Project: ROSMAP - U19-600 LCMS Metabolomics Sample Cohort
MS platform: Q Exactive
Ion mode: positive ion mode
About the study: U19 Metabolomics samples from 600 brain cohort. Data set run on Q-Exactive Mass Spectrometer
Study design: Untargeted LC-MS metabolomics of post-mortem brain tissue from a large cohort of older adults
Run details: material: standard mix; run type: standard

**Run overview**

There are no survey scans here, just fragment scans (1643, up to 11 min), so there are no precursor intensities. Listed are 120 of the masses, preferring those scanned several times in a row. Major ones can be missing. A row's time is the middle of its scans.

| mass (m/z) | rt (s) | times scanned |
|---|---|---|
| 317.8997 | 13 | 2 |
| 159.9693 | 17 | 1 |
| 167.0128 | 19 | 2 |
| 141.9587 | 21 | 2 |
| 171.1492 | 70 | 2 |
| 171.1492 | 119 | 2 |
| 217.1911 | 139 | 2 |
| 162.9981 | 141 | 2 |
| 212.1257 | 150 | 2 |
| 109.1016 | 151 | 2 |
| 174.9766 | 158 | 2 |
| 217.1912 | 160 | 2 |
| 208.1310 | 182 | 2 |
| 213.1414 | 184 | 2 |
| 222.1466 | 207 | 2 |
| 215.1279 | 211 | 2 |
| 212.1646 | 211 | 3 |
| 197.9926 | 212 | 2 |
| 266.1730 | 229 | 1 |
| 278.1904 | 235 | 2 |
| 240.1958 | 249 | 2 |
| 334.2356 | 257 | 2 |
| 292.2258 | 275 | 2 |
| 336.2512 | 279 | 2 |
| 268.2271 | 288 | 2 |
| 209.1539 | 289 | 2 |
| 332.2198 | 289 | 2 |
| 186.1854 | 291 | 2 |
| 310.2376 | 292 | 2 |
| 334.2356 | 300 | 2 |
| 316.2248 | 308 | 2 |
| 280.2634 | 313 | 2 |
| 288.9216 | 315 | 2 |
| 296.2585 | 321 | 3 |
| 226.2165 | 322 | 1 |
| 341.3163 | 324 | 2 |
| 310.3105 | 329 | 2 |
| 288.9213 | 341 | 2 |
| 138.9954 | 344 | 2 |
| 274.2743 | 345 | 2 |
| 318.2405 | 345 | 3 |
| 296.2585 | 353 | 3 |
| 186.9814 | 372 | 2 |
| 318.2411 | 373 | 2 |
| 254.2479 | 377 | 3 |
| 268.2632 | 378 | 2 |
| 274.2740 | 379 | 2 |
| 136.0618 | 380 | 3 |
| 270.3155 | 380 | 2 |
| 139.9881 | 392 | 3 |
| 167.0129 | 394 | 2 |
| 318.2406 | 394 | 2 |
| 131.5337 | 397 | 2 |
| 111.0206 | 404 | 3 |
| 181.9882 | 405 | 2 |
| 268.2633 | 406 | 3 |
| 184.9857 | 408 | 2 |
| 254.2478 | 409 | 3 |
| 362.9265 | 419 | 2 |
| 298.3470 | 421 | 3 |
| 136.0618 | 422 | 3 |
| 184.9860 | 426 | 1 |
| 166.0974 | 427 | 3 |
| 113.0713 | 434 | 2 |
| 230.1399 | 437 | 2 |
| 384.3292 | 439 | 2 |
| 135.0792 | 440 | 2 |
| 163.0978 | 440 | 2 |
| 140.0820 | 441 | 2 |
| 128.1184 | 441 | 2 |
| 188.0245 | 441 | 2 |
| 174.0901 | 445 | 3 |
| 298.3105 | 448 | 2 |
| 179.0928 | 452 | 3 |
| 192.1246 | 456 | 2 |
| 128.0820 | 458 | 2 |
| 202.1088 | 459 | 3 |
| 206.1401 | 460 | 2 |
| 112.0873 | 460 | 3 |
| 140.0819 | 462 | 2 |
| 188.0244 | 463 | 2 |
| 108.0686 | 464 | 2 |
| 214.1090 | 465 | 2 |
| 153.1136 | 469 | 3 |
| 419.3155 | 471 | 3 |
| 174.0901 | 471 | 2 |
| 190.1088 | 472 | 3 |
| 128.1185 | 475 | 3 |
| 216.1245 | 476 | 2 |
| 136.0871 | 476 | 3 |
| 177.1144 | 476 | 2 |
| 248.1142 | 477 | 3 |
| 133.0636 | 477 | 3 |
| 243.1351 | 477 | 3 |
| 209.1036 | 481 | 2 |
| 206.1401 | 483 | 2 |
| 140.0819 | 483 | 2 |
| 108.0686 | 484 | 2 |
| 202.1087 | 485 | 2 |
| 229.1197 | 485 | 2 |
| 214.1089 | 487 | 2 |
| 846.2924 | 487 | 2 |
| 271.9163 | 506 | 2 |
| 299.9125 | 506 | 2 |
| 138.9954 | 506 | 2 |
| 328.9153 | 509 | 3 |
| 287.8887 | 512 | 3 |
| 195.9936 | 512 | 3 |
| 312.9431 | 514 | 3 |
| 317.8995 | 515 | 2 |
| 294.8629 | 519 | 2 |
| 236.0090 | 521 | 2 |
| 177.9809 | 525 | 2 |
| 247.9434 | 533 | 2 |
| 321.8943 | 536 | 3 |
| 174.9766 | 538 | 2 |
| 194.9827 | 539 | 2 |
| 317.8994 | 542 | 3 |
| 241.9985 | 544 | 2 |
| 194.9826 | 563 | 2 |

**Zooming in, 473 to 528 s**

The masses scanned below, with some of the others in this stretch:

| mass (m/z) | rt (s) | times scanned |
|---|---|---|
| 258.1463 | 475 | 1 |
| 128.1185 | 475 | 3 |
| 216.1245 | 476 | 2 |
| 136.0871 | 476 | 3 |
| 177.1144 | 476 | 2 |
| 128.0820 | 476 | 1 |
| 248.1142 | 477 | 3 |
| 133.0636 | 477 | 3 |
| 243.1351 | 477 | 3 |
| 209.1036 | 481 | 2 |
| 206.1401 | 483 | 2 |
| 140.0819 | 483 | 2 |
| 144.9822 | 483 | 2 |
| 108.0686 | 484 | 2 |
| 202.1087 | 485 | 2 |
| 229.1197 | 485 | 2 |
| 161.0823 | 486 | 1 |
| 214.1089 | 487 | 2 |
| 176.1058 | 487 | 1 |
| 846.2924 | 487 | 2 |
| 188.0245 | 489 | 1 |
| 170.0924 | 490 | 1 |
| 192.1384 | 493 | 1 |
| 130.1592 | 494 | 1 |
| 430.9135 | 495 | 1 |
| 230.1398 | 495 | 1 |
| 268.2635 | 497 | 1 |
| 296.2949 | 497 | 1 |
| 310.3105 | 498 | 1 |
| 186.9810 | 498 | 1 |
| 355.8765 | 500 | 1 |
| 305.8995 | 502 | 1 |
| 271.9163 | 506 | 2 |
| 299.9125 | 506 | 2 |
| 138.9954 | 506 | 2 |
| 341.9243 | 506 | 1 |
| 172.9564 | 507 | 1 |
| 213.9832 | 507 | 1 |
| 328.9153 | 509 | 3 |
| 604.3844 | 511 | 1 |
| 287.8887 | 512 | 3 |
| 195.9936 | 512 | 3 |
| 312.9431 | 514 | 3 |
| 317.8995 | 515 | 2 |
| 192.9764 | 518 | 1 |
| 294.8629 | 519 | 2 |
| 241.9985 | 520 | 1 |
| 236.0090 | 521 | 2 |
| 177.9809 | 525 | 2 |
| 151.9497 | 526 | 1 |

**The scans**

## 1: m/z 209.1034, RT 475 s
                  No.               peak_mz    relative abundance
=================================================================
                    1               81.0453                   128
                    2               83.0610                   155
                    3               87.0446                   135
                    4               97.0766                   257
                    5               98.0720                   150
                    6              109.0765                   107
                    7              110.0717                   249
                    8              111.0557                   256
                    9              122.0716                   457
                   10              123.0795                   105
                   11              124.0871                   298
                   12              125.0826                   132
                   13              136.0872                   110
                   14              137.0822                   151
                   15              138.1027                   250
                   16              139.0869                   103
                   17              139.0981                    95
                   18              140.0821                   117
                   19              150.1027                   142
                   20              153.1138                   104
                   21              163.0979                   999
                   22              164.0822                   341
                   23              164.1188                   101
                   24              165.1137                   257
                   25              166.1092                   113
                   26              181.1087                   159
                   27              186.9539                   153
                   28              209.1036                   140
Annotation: Tentative composition C9H13N4O2+. Estimated probability 0.79.
Peak assignments: m/z 209.1036 C9H13N4O2+ (precursor); m/z 181.1087 C8H13N4O+; m/z 165.1137 C8H13N4+; m/z 164.0822 C8H10N3O+; m/z 163.0979 C8H11N4+; m/z 153.1138 C7H13N4+; m/z 150.1027 C8H12N3+; m/z 140.0821 C6H10N3O+; m/z 139.0981 C6H11N4+; m/z 139.0869 C7H11N2O+; m/z 138.1027 C7H12N3+; m/z 137.0822 C6H9N4+; m/z 136.0872 C7H10N3+; m/z 125.0826 C5H9N4+; m/z 124.0871 C6H10N3+; m/z 123.0795 C6H9N3+•; m/z 122.0716 C6H8N3+; m/z 111.0557 C5H7N2O+; m/z 110.0717 C5H8N3+; m/z 109.0765 C6H9N2+; m/z 98.0720 C4H8N3+; m/z 97.0766 C5H9N2+; m/z 87.0446 C4H7O2+; m/z 83.0610 C4H7N2+; m/z 81.0453 C4H5N2+

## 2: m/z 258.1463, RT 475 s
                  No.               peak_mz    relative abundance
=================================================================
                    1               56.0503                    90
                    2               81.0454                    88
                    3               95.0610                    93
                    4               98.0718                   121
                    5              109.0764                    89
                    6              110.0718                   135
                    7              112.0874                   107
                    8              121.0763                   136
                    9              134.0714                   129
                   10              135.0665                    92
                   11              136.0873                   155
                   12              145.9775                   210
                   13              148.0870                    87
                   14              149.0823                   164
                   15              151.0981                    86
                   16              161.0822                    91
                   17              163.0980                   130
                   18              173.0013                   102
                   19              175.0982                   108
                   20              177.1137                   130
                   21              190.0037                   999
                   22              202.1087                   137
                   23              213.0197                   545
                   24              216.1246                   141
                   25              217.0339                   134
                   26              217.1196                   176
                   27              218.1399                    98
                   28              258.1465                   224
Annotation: Tentative composition C12H16N7+. Another ion of the same compound would help confirm this.

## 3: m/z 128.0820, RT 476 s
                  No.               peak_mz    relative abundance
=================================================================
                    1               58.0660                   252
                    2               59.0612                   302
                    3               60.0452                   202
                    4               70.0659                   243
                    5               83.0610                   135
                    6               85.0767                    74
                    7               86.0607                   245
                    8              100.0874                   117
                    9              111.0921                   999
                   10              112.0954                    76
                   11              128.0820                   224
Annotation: Tentative composition C5H10N3O+. Estimated probability 0.80.
Peak assignments: m/z 128.0820 C5H10N3O+ (precursor); m/z 100.0874 C4H10N3+; m/z 86.0607 C4H8NO+; m/z 85.0767 C4H9N2+; m/z 83.0610 C4H7N2+; m/z 70.0659 C4H8N+; m/z 60.0452 C2H6NO+; m/z 59.0612 C2H7N2+; m/z 58.0660 C3H8N+

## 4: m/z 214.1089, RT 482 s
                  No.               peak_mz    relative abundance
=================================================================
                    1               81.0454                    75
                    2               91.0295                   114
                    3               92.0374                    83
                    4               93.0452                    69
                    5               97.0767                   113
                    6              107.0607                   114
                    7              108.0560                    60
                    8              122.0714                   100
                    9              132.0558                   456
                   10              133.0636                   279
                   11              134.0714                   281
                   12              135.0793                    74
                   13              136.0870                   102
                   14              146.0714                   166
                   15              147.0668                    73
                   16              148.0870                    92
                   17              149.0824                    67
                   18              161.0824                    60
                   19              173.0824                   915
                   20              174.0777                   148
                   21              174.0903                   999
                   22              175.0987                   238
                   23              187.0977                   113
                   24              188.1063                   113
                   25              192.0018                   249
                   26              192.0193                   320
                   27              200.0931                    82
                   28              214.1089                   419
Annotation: Composition C11H12N5+; not identified further. A better scan would help confirm this. Estimated probability 0.94.
Peak assignments: m/z 214.1089 C11H12N5+ (precursor); m/z 200.0931 C10H10N5+; m/z 188.1063 C10H12N4+•; m/z 187.0977 C10H11N4+; m/z 175.0987 C9H11N4+; m/z 174.0903 C9H10N4+•; m/z 174.0777 C8H8N5+; m/z 173.0824 C9H9N4+; m/z 161.0824 C8H9N4+; m/z 149.0824 C7H9N4+; m/z 148.0870 C8H10N3+; m/z 147.0668 C7H7N4+; m/z 146.0714 C8H8N3+; m/z 136.0870 C7H10N3+; m/z 134.0714 C7H8N3+; m/z 133.0636 C7H7N3+•; m/z 132.0558 C7H6N3+; m/z 122.0714 C6H8N3+; m/z 108.0560 C5H6N3+; m/z 107.0607 C6H7N2+; m/z 97.0767 C5H9N2+; m/z 93.0452 C5H5N2+; m/z 91.0295 C5H3N2+; m/z 81.0454 C4H5N2+

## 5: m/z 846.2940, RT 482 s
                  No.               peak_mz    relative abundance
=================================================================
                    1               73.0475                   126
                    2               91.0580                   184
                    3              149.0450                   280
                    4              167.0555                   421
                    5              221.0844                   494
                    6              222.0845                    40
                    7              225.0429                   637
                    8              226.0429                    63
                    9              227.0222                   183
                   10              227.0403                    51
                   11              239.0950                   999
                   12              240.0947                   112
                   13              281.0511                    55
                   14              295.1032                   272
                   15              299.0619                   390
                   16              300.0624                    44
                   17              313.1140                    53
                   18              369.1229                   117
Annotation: Reads as siloxane background ion. Estimated probability 0.95.

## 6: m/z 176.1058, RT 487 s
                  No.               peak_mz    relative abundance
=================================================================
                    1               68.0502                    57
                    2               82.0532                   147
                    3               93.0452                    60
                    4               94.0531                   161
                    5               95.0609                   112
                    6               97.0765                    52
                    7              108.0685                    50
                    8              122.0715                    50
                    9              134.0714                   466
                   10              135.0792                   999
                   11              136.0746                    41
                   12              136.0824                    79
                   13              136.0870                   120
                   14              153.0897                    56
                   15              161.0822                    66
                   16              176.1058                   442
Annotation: Formula: undetermined. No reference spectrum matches.

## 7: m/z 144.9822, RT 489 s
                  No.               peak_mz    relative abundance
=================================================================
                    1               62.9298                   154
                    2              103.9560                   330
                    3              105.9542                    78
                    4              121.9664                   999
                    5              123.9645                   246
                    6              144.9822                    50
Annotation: Reads as inorganic or metal-containing ion. Estimated probability 0.80.

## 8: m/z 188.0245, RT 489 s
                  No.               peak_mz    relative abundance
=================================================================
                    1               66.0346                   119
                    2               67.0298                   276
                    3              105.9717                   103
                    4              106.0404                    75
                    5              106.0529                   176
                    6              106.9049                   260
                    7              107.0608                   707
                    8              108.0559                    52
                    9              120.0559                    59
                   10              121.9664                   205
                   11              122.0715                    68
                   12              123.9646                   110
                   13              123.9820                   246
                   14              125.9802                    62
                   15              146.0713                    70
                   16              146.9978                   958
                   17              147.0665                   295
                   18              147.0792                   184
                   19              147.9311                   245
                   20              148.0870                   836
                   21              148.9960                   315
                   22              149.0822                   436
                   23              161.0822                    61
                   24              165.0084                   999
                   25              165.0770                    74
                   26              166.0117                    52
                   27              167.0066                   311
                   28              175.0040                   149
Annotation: Probably not a sample metabolite as such: iron adduct ion, FeC5H12N2O2+. Estimated probability 0.65.

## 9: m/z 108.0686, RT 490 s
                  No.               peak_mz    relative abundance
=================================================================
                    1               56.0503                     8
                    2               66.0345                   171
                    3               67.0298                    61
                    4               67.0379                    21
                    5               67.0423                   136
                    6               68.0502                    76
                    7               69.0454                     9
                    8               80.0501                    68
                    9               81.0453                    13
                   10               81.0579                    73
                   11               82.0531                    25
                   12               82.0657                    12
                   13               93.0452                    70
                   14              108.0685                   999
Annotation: Mass differences fit HCN to 81.0579. Formula: undetermined. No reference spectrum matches.

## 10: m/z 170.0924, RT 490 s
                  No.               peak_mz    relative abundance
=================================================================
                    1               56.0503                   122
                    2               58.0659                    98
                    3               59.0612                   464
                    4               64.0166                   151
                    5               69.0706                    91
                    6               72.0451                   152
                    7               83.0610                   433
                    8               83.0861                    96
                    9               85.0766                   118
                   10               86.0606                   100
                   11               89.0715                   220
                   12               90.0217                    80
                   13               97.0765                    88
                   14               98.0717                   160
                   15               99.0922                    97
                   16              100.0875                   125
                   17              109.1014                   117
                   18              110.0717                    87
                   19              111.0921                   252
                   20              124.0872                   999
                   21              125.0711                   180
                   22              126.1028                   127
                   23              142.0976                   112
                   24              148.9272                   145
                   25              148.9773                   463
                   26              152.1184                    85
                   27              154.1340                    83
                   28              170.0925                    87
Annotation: Likely formula C7H11N3O2 ([M+H]+, ion C7H12N3O2+). Estimated probability 0.75.
Chance of each structure: 1-Methyl-L-histidine, Cn1cnc(CC(N)C(=O)O)c1 as [M+H]+: 0.06; 3-methylhistidine, C[n+]1c[nH]cc1CC(N)C(=O)O as [M+H]+: 0.06; 2-(1H-imidazol-5-ylmethylamino)propanoic acid, CC(NCc1cnc[nH]1)C(=O)O as [M+H]+: 0.04; other: 0.84
Peak assignments: m/z 170.0925 C7H12N3O2+ (precursor); m/z 142.0976 C6H12N3O+; m/z 126.1028 C6H12N3+; m/z 125.0711 C6H9N2O+; m/z 124.0872 C6H10N3+; m/z 111.0921 C6H11N2+; m/z 110.0717 C5H8N3+; m/z 100.0875 C4H10N3+; m/z 99.0922 C5H11N2+; m/z 98.0717 C4H8N3+; m/z 97.0765 C5H9N2+; m/z 89.0715 C3H9N2O+; m/z 86.0606 C4H8NO+; m/z 85.0766 C4H9N2+; m/z 83.0861 C6H11+; m/z 83.0610 C4H7N2+; m/z 72.0451 C3H6NO+; m/z 69.0706 C5H9+; m/z 59.0612 C2H7N2+; m/z 58.0659 C3H8N+; m/z 56.0503 C3H6N+

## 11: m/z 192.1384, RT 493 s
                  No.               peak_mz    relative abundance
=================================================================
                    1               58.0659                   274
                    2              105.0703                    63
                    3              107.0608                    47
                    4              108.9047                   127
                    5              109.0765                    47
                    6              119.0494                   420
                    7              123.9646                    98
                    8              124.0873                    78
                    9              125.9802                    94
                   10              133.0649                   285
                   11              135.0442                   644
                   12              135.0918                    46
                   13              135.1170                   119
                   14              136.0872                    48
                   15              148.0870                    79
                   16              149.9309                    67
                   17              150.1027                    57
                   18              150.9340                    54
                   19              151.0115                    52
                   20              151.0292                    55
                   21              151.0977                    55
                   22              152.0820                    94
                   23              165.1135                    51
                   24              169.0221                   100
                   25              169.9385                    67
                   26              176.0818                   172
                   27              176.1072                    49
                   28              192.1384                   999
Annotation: Likely formula C12H17NO ([M+H]+, ion C12H18NO+).

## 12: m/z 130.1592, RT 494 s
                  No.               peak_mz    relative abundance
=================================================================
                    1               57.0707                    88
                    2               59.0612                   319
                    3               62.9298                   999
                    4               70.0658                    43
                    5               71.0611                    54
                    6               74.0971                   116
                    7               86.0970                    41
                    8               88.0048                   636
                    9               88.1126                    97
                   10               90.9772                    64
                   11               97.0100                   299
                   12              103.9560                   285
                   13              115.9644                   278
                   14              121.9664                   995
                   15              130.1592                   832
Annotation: Tentative composition C8H20N+. Some main peaks are unassigned, so the spectrum may be mixed.

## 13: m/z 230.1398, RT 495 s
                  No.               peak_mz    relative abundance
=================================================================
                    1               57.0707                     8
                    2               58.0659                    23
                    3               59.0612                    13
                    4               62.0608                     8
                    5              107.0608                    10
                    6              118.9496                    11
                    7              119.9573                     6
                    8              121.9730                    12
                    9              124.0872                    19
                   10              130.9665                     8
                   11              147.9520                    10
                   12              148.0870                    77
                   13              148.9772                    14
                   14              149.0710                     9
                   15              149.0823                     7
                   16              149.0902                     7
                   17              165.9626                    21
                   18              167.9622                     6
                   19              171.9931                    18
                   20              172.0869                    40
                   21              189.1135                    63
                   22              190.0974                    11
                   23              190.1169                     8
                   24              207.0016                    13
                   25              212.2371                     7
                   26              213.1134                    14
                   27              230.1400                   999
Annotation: Tentative composition C12H16N5+. Estimated probability 0.70.
Peak assignments: m/z 230.1400 C12H16N5+ (precursor); m/z 213.1134 C12H13N4+; m/z 189.1135 C10H13N4+; m/z 172.0869 C10H10N3+; m/z 149.0823 C7H9N4+; m/z 149.0710 C6H7N5+•; m/z 148.0870 C8H10N3+; m/z 124.0872 C6H10N3+; m/z 107.0608 C6H7N2+; m/z 59.0612 C2H7N2+; m/z 58.0659 C3H8N+; m/z 57.0707 C4H9+

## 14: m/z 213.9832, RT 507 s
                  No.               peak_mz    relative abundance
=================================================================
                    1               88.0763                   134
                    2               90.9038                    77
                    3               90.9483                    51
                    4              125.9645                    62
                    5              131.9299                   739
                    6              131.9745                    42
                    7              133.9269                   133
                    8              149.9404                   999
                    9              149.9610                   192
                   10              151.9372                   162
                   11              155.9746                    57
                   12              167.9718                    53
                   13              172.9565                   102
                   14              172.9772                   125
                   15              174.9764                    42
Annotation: Reads as inorganic or metal-containing ion. Estimated probability 0.80.

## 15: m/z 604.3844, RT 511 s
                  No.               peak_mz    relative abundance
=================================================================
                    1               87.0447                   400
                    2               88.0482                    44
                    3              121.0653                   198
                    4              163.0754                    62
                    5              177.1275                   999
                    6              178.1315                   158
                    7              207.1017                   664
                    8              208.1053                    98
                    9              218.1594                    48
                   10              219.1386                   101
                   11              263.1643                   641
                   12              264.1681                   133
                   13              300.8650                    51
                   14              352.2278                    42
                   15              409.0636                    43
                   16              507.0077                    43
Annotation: Likely Cc1cc(CCC(=O)OCCOCCOCCOC(=O)CCc2cc(C)c(O)c(C(C)(C)C)c2)cc(C(C)(C)C)c1O (C34H50O8, [M+NH4]+). Estimated probability 0.85. Likely class: Benzene and substituted derivatives.
Chance of each structure for C34H50O8 [M+NH4]+: Cc1cc(CCC(=O)OCCOCCOCCOC(=O)CCc2cc(C)c(O)c(C(C)(C)C)c2)cc(C(C)(C)C)c1O: 0.85; other: 0.15
Peak assignments: m/z 352.2278 C23H30NO2+; m/z 263.1643 C16H23O3+ from *CCOC(=O)CCc1cc(C)c(O)c(C(C)(C)C)c1; m/z 219.1386 C14H19O2+ from *C(=O)CCc1cc(C)c(O)c(C(C)(C)C)c1; m/z 207.1017 C12H15O3+; m/z 177.1275 C12H17O+ from *Cc1cc(C)c(O)c(C(C)(C)C)c1; m/z 163.0754 C10H11O2+; m/z 121.0653 C8H9O+; m/z 87.0447 C4H7O2+

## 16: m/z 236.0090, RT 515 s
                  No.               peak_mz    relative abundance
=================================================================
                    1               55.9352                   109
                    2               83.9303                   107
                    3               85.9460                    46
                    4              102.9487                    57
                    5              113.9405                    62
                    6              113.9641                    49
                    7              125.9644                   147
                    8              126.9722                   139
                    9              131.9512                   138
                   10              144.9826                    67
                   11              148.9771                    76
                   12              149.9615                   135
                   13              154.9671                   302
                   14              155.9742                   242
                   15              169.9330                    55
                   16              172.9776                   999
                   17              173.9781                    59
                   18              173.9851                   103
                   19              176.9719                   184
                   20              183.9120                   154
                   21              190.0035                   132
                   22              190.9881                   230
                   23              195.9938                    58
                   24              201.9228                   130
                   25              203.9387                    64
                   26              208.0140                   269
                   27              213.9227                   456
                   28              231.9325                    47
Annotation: Reads as inorganic or metal-containing ion. Estimated probability 0.80.

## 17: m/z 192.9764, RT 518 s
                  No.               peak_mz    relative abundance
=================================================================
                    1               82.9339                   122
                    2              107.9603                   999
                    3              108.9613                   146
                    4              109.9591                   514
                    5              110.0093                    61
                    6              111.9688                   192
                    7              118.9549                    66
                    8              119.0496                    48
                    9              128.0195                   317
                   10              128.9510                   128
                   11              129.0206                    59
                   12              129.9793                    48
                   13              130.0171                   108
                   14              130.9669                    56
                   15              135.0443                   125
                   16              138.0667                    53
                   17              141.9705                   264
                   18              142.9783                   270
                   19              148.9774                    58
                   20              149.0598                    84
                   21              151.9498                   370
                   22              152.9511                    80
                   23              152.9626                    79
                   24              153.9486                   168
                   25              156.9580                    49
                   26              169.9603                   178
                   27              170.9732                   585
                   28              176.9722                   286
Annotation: Reads as inorganic or metal-containing ion. Estimated probability 0.80.

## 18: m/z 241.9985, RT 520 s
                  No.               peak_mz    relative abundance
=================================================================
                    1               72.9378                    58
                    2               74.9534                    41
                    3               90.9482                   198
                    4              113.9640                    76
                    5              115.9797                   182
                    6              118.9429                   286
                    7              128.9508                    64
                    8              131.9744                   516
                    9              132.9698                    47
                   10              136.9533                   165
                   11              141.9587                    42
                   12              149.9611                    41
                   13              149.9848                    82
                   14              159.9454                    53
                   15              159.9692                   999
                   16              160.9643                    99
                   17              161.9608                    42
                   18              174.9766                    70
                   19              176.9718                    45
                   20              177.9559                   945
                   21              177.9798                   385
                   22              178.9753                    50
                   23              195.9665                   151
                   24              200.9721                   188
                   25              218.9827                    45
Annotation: Reads as inorganic or metal-containing ion. Estimated probability 0.80.

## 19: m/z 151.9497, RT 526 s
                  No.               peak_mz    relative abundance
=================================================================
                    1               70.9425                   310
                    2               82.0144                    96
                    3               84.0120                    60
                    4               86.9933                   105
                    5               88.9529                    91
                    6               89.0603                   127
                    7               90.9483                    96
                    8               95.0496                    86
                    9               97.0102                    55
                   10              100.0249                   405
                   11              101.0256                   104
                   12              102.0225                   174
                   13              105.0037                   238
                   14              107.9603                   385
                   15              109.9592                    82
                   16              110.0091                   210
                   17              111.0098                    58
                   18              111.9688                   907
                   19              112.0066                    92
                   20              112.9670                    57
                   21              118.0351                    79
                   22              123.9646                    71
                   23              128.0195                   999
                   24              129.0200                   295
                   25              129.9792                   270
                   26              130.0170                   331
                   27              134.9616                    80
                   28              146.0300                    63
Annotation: Mass differences fit CO2 to 107.9603. Formula: undetermined. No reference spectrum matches.

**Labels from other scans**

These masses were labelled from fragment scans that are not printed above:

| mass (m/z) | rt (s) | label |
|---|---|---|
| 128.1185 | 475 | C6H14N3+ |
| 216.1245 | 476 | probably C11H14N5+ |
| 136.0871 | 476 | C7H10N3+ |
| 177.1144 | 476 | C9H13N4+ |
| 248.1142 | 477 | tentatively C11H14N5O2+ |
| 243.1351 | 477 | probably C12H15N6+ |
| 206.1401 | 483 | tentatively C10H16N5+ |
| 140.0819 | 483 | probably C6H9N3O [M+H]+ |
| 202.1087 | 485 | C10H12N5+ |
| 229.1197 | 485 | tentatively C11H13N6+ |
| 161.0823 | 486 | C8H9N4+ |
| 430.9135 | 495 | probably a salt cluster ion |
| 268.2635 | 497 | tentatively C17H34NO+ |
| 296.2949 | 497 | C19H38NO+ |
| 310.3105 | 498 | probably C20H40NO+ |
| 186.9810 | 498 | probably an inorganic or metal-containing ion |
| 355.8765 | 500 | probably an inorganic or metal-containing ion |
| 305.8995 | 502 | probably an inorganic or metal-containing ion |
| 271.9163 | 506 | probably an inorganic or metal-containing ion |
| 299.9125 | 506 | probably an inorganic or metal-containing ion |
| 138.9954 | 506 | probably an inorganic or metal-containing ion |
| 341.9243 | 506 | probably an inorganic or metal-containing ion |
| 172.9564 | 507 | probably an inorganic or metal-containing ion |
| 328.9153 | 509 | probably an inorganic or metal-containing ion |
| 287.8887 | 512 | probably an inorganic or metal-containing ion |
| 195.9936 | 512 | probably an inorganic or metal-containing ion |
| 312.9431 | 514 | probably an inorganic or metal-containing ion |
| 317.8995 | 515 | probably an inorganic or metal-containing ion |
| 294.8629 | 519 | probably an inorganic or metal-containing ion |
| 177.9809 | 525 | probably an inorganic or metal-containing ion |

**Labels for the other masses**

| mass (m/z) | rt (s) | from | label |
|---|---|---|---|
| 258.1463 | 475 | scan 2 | tentatively C12H16N7+ |
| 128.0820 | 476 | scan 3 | tentatively C5H10N3O+ |
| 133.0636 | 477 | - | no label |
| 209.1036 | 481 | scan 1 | tentatively C9H13N4O2+ |
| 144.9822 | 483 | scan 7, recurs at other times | probably an inorganic or metal-containing ion (perhaps background, or a peak's tail) |
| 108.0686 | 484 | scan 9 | no label |
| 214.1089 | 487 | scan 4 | probably C11H12N5+ |
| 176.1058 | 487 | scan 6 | no label |
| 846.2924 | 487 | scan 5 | probably a siloxane background ion |
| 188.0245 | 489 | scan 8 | probably an iron adduct ion |
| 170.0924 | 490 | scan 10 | probably C7H11N3O2 [M+H]+ |
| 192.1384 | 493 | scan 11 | probably C12H17NO [M+H]+ |
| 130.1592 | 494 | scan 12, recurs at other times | tentatively C8H20N+ (the spectrum may be mixed) (perhaps background, or a peak's tail) |
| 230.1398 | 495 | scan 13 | tentatively C12H16N5+ |
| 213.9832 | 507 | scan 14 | probably an inorganic or metal-containing ion |
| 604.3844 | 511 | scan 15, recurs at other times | likely Cc1cc(CCC(=O)OCCOCCOCCOC(=O)CCc2cc(C)c(O)c(C(C)(C)C)c2)cc(C(C)(C)C)c1O, C34H50O8 [M+NH4]+, usually a lab contaminant (perhaps background, or a peak's tail) |
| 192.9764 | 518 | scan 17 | probably an inorganic or metal-containing ion |
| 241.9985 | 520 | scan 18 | probably an inorganic or metal-containing ion |
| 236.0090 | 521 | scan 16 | probably an inorganic or metal-containing ion |
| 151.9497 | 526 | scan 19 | no label |